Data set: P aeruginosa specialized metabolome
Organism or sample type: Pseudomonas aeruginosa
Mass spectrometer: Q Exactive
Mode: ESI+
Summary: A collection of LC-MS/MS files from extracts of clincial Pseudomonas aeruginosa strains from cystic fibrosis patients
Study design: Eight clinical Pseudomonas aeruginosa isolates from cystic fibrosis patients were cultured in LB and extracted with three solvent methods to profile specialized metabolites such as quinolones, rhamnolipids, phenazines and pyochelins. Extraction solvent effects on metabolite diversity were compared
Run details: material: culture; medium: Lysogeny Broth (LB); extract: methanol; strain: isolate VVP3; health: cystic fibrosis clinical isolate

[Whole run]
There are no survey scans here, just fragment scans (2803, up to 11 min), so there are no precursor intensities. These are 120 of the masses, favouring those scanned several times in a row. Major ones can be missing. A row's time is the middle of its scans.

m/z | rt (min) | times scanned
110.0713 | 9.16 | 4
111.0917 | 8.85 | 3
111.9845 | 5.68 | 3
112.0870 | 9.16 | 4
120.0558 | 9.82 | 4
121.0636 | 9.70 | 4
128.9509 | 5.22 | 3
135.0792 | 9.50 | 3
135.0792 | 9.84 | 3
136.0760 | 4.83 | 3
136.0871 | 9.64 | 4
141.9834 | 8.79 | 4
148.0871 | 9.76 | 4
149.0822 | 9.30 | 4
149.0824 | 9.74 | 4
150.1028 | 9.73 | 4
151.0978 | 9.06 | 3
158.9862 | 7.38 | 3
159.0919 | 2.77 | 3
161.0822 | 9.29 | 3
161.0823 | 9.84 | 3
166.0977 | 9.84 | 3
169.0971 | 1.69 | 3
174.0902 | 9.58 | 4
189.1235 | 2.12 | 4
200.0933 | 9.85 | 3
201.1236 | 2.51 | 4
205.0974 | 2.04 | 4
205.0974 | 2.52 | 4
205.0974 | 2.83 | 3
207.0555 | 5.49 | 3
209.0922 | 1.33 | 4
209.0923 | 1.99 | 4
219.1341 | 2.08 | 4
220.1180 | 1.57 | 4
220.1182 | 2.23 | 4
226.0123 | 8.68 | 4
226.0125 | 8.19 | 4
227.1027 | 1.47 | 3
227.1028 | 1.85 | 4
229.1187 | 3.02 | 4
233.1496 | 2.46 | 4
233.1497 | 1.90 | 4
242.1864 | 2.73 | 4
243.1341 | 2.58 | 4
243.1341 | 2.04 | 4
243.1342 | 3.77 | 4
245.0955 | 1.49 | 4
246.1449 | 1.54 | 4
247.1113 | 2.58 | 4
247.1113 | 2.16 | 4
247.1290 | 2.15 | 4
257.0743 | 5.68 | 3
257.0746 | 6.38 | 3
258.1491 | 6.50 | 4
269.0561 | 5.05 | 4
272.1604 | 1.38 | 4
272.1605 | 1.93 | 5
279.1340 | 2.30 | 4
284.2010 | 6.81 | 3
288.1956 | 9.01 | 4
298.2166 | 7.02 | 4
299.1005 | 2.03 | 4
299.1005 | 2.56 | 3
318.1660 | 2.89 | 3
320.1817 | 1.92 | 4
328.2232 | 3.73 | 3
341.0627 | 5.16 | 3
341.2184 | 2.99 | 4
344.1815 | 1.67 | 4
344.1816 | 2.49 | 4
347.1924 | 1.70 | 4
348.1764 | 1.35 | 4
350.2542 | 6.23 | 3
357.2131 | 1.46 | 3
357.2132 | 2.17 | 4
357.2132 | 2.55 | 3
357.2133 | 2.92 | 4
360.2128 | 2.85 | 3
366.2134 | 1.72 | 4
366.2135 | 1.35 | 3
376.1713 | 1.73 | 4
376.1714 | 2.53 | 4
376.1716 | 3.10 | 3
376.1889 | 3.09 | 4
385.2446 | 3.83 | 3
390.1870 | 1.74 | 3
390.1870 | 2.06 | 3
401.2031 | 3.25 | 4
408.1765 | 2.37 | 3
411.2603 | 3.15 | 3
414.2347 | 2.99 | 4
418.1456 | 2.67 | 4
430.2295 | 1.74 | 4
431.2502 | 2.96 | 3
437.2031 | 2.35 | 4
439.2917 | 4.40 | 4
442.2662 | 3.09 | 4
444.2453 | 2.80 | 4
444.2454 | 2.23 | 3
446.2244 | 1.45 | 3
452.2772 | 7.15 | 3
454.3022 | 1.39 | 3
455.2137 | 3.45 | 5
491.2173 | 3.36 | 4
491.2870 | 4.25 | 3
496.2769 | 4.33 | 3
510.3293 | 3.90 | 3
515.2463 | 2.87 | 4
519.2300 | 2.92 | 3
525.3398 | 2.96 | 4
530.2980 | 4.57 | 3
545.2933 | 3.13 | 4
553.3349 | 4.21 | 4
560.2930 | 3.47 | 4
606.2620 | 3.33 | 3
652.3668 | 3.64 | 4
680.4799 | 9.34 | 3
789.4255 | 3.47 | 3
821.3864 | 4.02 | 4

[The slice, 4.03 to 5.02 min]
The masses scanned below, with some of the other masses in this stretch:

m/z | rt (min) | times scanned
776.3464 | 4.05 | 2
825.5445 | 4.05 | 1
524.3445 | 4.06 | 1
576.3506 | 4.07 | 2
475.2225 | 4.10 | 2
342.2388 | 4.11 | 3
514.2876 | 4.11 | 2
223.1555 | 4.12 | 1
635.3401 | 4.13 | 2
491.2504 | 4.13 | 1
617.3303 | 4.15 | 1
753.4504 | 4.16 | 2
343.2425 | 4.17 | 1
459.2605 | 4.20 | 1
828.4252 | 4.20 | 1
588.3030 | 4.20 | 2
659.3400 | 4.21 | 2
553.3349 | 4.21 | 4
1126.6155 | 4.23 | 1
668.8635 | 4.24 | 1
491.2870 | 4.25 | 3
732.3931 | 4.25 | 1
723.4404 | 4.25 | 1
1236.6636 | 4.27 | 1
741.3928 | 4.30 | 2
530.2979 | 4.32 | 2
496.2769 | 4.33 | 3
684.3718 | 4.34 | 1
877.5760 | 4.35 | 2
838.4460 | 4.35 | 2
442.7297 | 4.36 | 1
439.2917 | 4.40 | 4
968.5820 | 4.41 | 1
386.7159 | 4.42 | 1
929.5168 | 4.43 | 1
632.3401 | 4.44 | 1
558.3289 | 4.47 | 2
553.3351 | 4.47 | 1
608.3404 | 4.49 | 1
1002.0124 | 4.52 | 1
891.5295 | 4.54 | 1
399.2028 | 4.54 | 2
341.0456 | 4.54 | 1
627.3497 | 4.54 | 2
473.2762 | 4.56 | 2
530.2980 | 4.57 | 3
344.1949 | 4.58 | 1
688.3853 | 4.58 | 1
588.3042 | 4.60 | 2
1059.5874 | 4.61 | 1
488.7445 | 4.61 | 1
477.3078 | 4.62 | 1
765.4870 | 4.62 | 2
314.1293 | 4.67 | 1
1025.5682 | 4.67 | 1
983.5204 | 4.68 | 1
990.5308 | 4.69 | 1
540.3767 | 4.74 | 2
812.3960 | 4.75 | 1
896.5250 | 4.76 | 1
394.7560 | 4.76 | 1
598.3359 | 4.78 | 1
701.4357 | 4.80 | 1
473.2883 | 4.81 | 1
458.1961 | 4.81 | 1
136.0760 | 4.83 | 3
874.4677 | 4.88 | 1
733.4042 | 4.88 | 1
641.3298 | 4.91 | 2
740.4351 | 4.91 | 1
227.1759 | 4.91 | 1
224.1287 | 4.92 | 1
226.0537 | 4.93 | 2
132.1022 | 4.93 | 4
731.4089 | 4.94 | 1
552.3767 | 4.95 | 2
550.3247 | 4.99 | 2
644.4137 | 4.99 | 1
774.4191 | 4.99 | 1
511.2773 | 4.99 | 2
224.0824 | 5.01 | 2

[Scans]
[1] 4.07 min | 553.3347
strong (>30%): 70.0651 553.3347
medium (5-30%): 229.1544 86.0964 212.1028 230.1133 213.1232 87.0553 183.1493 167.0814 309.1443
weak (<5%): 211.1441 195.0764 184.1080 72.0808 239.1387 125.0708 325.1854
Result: Likely formula C26H44N6O7 ([M+H]+, ion C26H45N6O7+). (p = 0.98).
Fragment ions:
70.0651 = C4H8N+
86.0964 = C5H12N+
87.0553 = C3H7N2O+
167.0814 = C8H11N2O2+
183.1493 = C10H19N2O+
184.1080 = C8H14N3O2+
195.0764 = C9H11N2O3+
211.1441 = C11H19N2O2+
212.1028 = C9H14N3O3+
213.1232 = C10H17N2O3+
229.1544 = C11H21N2O3+
230.1133 = C9H16N3O4+
309.1443 = C15H21N2O5+
553.3347 = C26H45N6O7+ precursor

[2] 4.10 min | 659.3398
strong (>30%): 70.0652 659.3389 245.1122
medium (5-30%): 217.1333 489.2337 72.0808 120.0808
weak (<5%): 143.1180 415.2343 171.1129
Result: Likely CC(NC(=O)C(N)C(C)C)C(=O)N1CCCC1C(=O)NC(Cc1ccccc1)C(=O)N1CCCC1C(=O)NC(CCC(=O)O)C(=O)O or a close isomer (C32H46N6O9, [M+H]+). (p = 0.74). Class: Carboxylic acids and derivatives.
Fragment ions:
70.0652 = C4H8N+
72.0808 = C4H10N+
120.0808 = C8H10N+
217.1333 = C13H17N2O+
245.1122 = C10H17N2O5+
489.2337 = C24H33N4O7+
659.3389 = C32H47N6O9+ precursor

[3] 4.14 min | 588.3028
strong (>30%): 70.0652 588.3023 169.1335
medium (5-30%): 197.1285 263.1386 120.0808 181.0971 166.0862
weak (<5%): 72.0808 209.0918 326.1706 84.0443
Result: [M+H]+ of C29H41N5O8; a weak lead is CC(C)C(NC(=O)C1CCCN1)C(=O)NC(CCC(=O)O)C(=O)N1CCCC1C(=O)NC(Cc1ccccc1)C(=O)O or something close to it. (p = 0.52).
Possible structures for C29H41N5O8 [M+H]+ (probability):
CC(C)C(NC(=O)C1CCCN1)C(=O)NC(CCC(=O)O)C(=O)N1CCCC1C(=O)NC(Cc1ccccc1)C(=O)O (39%)
CC(C)C(N)C(=O)N1CCCC1C(=O)NC(CCC(=O)O)C(=O)N1CCCC1C(=O)NC(Cc1ccccc1)C(=O)O (in silico) (6%)
not listed (55%)
Fragment ions:
70.0652 = C4H8N+
120.0808 = C8H10N+
166.0862 = C9H12NO2+
169.1335 = C9H17N2O+
181.0971 = C9H13N2O2+
197.1285 = C10H17N2O2+
263.1386 = C14H19N2O3+
588.3023 = C29H42N5O8+ precursor

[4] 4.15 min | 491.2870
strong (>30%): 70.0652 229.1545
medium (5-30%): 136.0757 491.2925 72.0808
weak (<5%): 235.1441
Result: Tentative composition C25H39N4O6+. (p = 0.89).
Fragment ions:
70.0652 = C4H8N+
72.0808 = C4H10N+
136.0757 = C8H10NO+
229.1545 = C11H21N2O3+
235.1441 = C13H19N2O2+

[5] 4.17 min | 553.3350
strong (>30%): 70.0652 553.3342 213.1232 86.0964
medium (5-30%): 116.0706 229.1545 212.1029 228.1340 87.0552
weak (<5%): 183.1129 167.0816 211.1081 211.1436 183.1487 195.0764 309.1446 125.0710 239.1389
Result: [M+H]+ of C26H44N6O7; a weak lead is CCC(C)C(NC(=O)C(N)CC(N)=O)C(=O)N1CCCC1C(=O)N1CCCC1C(=O)NC(CC(C)C)C(=O)O or something close to it. (p = 0.52). Class: Polypeptides. A better scan would help confirm this.
Possible structures for C26H44N6O7 [M+H]+ (probability):
CCC(C)C(NC(=O)C(N)CC(N)=O)C(=O)N1CCCC1C(=O)N1CCCC1C(=O)NC(CC(C)C)C(=O)O (28%)
CCC(C)C(NC(=O)C1CCCN1C(=O)C1CCCN1C(=O)C(NC(=O)C(N)CC(N)=O)C(C)CC)C(=O)O (in silico) (8%)
not listed (64%)
Fragment ions:
70.0652 = C4H8N+
86.0964 = C5H12N+
87.0552 = C3H7N2O+
116.0706 = C5H10NO2+
212.1029 = C9H14N3O3+
213.1232 = C10H17N2O3+
228.1340 = C10H18N3O3+
229.1545 = C11H21N2O3+
553.3342 = C26H45N6O7+ precursor

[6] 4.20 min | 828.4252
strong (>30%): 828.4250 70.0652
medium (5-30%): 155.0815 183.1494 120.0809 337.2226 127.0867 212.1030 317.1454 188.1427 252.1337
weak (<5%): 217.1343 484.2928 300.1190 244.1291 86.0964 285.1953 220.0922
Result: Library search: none. No formula scored well. Small ions: 155.0815 C7H11N2O2+, 127.0867 C6H11N2O+, 120.0809 C8H10N+, 70.0652 C4H8N+.

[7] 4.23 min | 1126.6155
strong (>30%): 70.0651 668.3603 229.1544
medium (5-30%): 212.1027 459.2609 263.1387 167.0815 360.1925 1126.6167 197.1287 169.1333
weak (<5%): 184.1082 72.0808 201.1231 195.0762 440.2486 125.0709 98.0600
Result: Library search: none. No formula scored well. Small ions: 169.1333 C9H17N2O+, 167.0815 C8H11N2O2+, 70.0651 C4H8N+.

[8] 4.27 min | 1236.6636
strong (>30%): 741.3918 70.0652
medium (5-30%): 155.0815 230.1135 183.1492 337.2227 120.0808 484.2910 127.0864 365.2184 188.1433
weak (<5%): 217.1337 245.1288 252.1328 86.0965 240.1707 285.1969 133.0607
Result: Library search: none. No formula scored well. Small ions: 155.0815 C7H11N2O2+, 127.0864 C6H11N2O+, 120.0808 C8H10N+, 70.0652 C4H8N+.

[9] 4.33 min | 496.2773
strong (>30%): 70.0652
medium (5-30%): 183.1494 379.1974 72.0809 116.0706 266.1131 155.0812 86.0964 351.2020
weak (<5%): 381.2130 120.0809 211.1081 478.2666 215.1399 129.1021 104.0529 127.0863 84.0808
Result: Likely formula C23H37N5O7 ([M+H]+, ion C23H38N5O7+). (p = 0.88). Class: Polypeptides.
Possible structures for C23H37N5O7 [M+H]+ (probability):
CCC(C)C(NC(=O)C1CCCN1C(=O)CNC(=O)C1CCC(=O)N1)C(=O)NC(C(=O)O)C(C)C (in silico) (8%)
CC(C)CC(NC(=O)C1CCCN1C(=O)CNC(=O)C1CCC(=O)N1)C(=O)NC(C(=O)O)C(C)C (in silico) (6%)
not listed (86%)
Fragment ions:
70.0652 = C4H8N+
72.0809 = C4H10N+
86.0964 = C5H12N+
116.0706 = C5H10NO2+
120.0809 = C8H10N+
155.0812 = C7H11N2O2+
183.1494 = C10H19N2O+
266.1131 = C12H16N3O4+
351.2020 = C17H27N4O4+
379.1974 = C18H27N4O5+
381.2130 = C18H29N4O5+

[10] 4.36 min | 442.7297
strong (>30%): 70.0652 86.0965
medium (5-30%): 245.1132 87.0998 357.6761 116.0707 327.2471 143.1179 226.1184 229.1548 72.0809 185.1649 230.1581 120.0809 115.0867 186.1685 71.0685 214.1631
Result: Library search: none. No formula scored well. Small ions: 143.1179 C7H15N2O+, 120.0809 C8H10N+, 116.0707 C5H10NO2+, 115.0867 C5H11N2O+, 86.0965 C5H12N+, 72.0809 C4H10N+, 70.0652 C4H8N+.

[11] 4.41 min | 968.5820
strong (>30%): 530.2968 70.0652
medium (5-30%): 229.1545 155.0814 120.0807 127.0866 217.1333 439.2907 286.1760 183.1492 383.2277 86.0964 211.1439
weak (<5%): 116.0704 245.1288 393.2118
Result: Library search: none. No formula scored well. Small ions: 155.0814 C7H11N2O2+, 127.0866 C6H11N2O+, 120.0807 C8H10N+, 86.0964 C5H12N+, 70.0652 C4H8N+.

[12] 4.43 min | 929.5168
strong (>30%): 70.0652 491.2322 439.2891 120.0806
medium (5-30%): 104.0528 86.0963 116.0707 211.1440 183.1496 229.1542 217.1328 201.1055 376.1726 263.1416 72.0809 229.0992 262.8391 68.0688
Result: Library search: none. No formula scored well. Small ions: 120.0806 C8H10N+, 116.0707 C5H10NO2+, 86.0963 C5H12N+, 72.0809 C4H10N+, 70.0652 C4H8N+.

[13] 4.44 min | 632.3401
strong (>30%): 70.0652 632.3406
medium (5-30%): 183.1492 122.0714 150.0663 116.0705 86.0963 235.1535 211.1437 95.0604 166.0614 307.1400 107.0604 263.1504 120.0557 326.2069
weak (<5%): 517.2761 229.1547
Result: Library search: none. Candidate ion formulas, none certain: C30H46N7O8+, score 0.16. Small ions: 122.0714 C6H8N3+, 120.0557 C6H6N3+, 116.0705 C5H10NO2+, 107.0604 C6H7N2+, 95.0604 C5H7N2+, 86.0963 C5H12N+, 70.0652 C4H8N+.

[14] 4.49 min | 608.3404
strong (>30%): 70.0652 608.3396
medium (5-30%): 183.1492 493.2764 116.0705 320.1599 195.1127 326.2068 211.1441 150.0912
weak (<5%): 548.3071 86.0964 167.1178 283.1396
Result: Likely formula C28H45N7O8 ([M+H]+, ion C28H46N7O8+). (p = 0.77).
Fragment ions:
70.0652 = C4H8N+
116.0705 = C5H10NO2+
150.0912 = C9H12NO+
183.1492 = C10H19N2O+
195.1127 = C10H15N2O2+
211.1441 = C11H19N2O2+
320.1599 = C16H22N3O4+
326.2068 = C16H28N3O4+
493.2764 = C23H37N6O6+
608.3396 = C28H46N7O8+ precursor

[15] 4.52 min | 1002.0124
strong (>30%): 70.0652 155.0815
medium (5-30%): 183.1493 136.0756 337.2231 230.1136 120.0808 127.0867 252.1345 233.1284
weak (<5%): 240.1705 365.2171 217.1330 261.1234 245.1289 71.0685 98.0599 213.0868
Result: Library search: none. No formula scored well. Small ions: 155.0815 C7H11N2O2+, 136.0756 C8H10NO+, 127.0867 C6H11N2O+, 120.0808 C8H10N+, 70.0652 C4H8N+.

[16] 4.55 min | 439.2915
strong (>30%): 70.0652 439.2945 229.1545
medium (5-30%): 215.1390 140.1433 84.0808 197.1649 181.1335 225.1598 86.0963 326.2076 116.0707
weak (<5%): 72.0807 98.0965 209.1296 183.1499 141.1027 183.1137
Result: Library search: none. Candidate ion formulas, none certain: C22H39N4O5+, score 0.69. The first would be C22H38N4O5 as [M+H]+. If C22H39N4O5+: assigned product ions: 326.2076 C16H28N3O4+, 229.1545 C11H21N2O3+, 225.1598 C12H21N2O2+, 215.1390 C10H19N2O3+, 197.1649 C11H21N2O+, 181.1335 C10H17N2O+, 140.1433 C9H18N+, 116.0707 C5H10NO2+, 86.0963 C5H12N+, 84.0808 C5H10N+, 72.0807 C4H10N+, 70.0652 C4H8N+.

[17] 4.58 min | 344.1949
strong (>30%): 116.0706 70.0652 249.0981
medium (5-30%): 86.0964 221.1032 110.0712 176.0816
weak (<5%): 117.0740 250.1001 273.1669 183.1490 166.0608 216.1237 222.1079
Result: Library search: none. No formula scored well. Small ions: 116.0706 C5H10NO2+, 110.0712 C5H8N3+, 86.0964 C5H12N+, 70.0652 C4H8N+.

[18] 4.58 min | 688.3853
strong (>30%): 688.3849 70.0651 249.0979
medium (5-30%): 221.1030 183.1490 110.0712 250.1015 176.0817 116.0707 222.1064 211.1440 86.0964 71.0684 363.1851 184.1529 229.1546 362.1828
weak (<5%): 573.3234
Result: Likely formula C33H50N8O8 ([M+H]+, ion C33H51N8O8+). (p = 0.88) Class: Polypeptides. What was isolated is the M+1 isotope of that ion.

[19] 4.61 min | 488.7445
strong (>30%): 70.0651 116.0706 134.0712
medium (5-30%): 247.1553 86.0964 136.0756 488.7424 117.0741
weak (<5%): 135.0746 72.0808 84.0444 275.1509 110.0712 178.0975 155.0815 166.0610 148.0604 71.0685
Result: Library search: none. No formula scored well. Small ions: 136.0756 C8H10NO+, 134.0712 C7H8N3+, 116.0706 C5H10NO2+, 86.0964 C5H12N+, 70.0651 C4H8N+.

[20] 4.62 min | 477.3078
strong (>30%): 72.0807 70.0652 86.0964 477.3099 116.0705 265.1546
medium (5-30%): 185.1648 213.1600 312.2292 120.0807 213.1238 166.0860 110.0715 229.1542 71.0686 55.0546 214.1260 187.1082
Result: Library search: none. Candidate ion formulas, none certain: C25H41N4O5+, score 0.13. Small ions: 120.0807 C8H10N+, 116.0705 C5H10NO2+, 110.0715 C5H8N3+, 86.0964 C5H12N+, 72.0807 C4H10N+, 70.0652 C4H8N+, 55.0546 C4H7+.

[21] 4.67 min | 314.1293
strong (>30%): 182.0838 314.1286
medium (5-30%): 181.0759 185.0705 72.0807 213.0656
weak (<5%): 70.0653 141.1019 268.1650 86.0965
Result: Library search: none. Candidate ion formulas, none certain: C20H16N3O+, score 0.75. The first would be C20H15N3O as [M+H]+. If C20H16N3O+: fragments: 185.0705 C11H9N2O+, 181.0759 C12H9N2+, 70.0653 C4H8N+.

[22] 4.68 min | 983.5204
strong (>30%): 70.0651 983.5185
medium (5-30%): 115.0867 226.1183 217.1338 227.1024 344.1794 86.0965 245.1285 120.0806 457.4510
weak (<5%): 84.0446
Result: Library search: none. No formula scored well. Small ions: 120.0806 C8H10N+, 115.0867 C5H11N2O+, 86.0965 C5H12N+, 70.0651 C4H8N+.

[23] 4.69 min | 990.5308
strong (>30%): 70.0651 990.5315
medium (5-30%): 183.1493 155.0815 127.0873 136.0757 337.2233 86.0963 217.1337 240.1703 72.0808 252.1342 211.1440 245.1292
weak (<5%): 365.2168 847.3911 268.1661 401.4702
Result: Likely formula C50H71N9O12 ([M+H]+, ion C50H72N9O12+). (p = 0.89). Class: Carboxylic acids and derivatives.
Fragment ions:
70.0651 = C4H8N+
72.0808 = C4H10N+
86.0963 = C5H12N+
127.0873 = C6H11N2O+
136.0757 = C8H10NO+
155.0815 = C7H11N2O2+
183.1493 = C10H19N2O+
211.1440 = C11H19N2O2+
217.1337 = C13H17N2O+
240.1703 = C12H22N3O2+
245.1292 = C14H17N2O2+
252.1342 = C12H18N3O3+
337.2233 = C17H29N4O3+
365.2168 = C17H33O8+
990.5315 = C50H72N9O12+ precursor

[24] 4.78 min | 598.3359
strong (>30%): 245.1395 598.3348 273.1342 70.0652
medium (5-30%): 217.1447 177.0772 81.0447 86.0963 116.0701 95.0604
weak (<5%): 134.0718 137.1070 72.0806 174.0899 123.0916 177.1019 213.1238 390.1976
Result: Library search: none. No formula scored well. Small ions: 116.0701 C5H10NO2+, 95.0604 C5H7N2+, 86.0963 C5H12N+, 81.0447 C4H5N2+, 70.0652 C4H8N+.

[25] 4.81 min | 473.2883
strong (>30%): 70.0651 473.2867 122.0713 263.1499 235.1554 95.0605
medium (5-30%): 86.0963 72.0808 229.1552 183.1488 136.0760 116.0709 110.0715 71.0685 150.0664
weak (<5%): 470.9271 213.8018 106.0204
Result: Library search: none. No formula scored well. Small ions: 136.0760 C8H10NO+, 122.0713 C6H8N3+, 116.0709 C5H10NO2+, 110.0715 C5H8N3+, 95.0605 C5H7N2+, 86.0963 C5H12N+, 72.0808 C4H10N+, 70.0651 C4H8N+.

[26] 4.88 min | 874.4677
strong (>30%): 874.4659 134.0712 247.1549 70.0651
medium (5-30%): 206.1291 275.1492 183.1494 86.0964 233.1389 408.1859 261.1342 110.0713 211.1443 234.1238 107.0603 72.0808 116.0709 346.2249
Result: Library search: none. No formula scored well. Small ions: 134.0712 C7H8N3+, 116.0709 C5H10NO2+, 110.0713 C5H8N3+, 107.0603 C6H7N2+, 86.0964 C5H12N+, 72.0808 C4H10N+, 70.0651 C4H8N+.

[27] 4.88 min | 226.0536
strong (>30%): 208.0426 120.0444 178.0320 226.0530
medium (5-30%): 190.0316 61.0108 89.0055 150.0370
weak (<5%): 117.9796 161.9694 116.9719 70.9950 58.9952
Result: Likely formula C10H11NO3S ([M+H]+, ion C10H12NO3S+). (p = 0.96).
Possible structures for C10H11NO3S [M+H]+ (probability):
OCC1N=C(c2ccccc2O)SC1O (in silico) (5%)
Oc1ccccc1C1=NC(C(O)O)CS1 (in silico) (4%)
OCC1(O)CSC(c2ccccc2O)=N1 (in silico) (3%)
not listed (88%)
Fragment ions:
61.0108 = C2H5S+
89.0055 = C3H5OS+
120.0444 = C7H6NO+
150.0370 = C8H8NS+
178.0320 = C9H8NOS+
190.0316 = C10H8NOS+
208.0426 = C10H10NO2S+
226.0530 = C10H12NO3S+ precursor

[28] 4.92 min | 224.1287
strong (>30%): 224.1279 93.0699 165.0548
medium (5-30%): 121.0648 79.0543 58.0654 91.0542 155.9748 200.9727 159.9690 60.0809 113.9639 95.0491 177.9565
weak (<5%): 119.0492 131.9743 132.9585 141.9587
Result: Composition C12H18NO3+; not identified further. (p = 1.00).
Fragment ions:
58.0654 = C3H8N+
60.0809 = C3H10N+
79.0543 = C6H7+
91.0542 = C7H7+
93.0699 = C7H9+
95.0491 = C6H7O+
119.0492 = C8H7O+
121.0648 = C8H9O+
165.0548 = C9H9O3+
224.1279 = C12H18NO3+ precursor

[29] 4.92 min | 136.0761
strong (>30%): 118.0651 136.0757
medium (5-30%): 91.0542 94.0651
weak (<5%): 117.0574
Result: Composition C8H10NO+; not identified further. (p = 1.00).
Fragment ions:
91.0542 = C7H7+
94.0651 = C6H8N+
118.0651 = C8H8N+
136.0757 = C8H10NO+ precursor

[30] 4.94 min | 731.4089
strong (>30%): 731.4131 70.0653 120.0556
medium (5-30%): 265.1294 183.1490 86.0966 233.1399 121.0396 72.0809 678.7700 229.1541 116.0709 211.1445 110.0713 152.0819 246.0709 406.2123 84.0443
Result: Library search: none. No formula scored well. Small ions: 152.0819 C7H10N3O+, 120.0556 C6H6N3+, 116.0709 C5H10NO2+, 110.0713 C5H8N3+, 86.0966 C5H12N+, 84.0443 C4H6NO+, 72.0809 C4H10N+, 70.0653 C4H8N+.

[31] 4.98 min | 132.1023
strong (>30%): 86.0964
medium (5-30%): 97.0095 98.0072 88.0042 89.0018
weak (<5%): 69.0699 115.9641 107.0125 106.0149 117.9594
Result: Likely formula C6H13NO2 ([M+H]+, ion C6H14NO2+). (p = 1.00). Class: Carboxylic acids and derivatives.
Possible structures for C6H13NO2 [M+H]+ (probability):
Leucine, CC(C)CC(N)C(=O)O (13%)
Isoleucine, CCC(C)C(N)C(=O)O (6%)
Norleucine, CCCCC(N)C(=O)O (4%)
not listed (77%)
Fragment ions:
86.0964 = C5H12N+

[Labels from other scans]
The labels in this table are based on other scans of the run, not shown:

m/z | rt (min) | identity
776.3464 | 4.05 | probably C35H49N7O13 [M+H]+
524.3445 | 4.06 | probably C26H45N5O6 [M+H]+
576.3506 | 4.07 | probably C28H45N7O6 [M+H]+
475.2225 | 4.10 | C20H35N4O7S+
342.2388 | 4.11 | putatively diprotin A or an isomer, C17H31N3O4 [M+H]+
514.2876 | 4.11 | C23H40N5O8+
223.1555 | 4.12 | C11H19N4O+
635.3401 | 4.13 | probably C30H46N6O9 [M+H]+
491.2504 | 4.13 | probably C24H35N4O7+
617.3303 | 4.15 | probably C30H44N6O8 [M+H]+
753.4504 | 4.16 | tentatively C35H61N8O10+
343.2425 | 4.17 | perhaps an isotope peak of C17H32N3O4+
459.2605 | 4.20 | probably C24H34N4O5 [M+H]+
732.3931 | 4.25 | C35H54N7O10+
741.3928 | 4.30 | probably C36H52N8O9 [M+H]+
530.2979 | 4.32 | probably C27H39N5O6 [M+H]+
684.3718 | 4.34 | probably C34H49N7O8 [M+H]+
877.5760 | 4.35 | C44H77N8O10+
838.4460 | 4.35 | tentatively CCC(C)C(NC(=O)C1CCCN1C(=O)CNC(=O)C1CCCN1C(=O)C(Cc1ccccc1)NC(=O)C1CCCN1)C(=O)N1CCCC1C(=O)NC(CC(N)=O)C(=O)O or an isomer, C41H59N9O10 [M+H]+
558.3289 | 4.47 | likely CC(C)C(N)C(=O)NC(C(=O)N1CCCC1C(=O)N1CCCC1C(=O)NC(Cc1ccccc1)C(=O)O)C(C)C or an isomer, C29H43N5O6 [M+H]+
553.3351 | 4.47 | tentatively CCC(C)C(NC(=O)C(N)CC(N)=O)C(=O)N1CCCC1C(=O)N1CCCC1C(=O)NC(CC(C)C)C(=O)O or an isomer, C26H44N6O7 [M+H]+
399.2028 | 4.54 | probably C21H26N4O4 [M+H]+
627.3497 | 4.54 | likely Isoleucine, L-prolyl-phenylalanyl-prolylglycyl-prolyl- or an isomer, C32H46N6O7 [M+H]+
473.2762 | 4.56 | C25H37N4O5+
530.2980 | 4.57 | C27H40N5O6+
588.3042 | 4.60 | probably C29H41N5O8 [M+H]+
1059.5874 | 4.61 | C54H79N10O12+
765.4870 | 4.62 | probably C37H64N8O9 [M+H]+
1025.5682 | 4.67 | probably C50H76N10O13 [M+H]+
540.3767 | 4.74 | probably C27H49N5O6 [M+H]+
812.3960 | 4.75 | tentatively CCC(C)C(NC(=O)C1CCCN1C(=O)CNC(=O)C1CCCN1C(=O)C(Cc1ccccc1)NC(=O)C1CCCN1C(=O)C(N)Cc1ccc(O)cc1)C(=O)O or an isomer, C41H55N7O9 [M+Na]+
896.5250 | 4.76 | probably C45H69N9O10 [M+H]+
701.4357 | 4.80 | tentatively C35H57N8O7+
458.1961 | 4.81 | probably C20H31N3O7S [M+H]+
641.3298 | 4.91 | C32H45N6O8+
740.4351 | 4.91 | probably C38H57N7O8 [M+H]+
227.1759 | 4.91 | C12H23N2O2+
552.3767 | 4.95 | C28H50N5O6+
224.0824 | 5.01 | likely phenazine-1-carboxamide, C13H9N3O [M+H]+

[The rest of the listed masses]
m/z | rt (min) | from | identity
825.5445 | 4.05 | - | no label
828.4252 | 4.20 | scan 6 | no label
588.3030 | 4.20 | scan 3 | tentatively CC(C)C(NC(=O)C1CCCN1)C(=O)NC(CCC(=O)O)C(=O)N1CCCC1C(=O)NC(Cc1ccccc1)C(=O)O or an isomer, C29H41N5O8 [M+H]+
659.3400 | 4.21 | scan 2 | likely CC(NC(=O)C(N)C(C)C)C(=O)N1CCCC1C(=O)NC(Cc1ccccc1)C(=O)N1CCCC1C(=O)NC(CCC(=O)O)C(=O)O or an isomer, C32H46N6O9 [M+H]+
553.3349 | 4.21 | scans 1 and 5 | tentatively CCC(C)C(NC(=O)C(N)CC(N)=O)C(=O)N1CCCC1C(=O)N1CCCC1C(=O)NC(CC(C)C)C(=O)O or an isomer, C26H44N6O7 [M+H]+
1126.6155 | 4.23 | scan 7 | no label
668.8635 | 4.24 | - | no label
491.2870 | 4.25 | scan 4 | tentatively C25H39N4O6+
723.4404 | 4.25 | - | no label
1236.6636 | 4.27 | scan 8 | no label
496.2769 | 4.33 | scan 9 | probably C23H37N5O7 [M+H]+
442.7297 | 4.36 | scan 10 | no label
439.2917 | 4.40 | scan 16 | no label
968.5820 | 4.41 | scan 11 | no label
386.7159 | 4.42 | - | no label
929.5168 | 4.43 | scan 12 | no label
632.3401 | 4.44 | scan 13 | no label
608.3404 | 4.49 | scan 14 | probably C28H45N7O8 [M+H]+
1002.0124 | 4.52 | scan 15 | no label
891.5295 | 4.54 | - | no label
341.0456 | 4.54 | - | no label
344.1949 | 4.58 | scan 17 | no label
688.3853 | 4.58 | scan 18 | perhaps an isotope peak of C33H51N8O8+
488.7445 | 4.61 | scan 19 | no label
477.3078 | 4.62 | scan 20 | no label
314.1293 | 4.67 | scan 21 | no label
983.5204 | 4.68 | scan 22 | no label
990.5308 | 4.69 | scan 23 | probably C50H71N9O12 [M+H]+
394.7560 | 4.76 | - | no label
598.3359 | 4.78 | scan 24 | no label
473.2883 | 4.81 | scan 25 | no label
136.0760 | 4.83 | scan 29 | C8H10NO+
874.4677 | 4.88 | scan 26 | no label
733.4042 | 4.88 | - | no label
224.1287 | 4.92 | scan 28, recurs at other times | C12H18NO3+ (perhaps background, or a peak's tail)
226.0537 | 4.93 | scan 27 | probably C10H11NO3S [M+H]+
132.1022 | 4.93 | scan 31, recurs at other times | probably C6H13NO2 [M+H]+ (perhaps background, or a peak's tail)
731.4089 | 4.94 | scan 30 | no label
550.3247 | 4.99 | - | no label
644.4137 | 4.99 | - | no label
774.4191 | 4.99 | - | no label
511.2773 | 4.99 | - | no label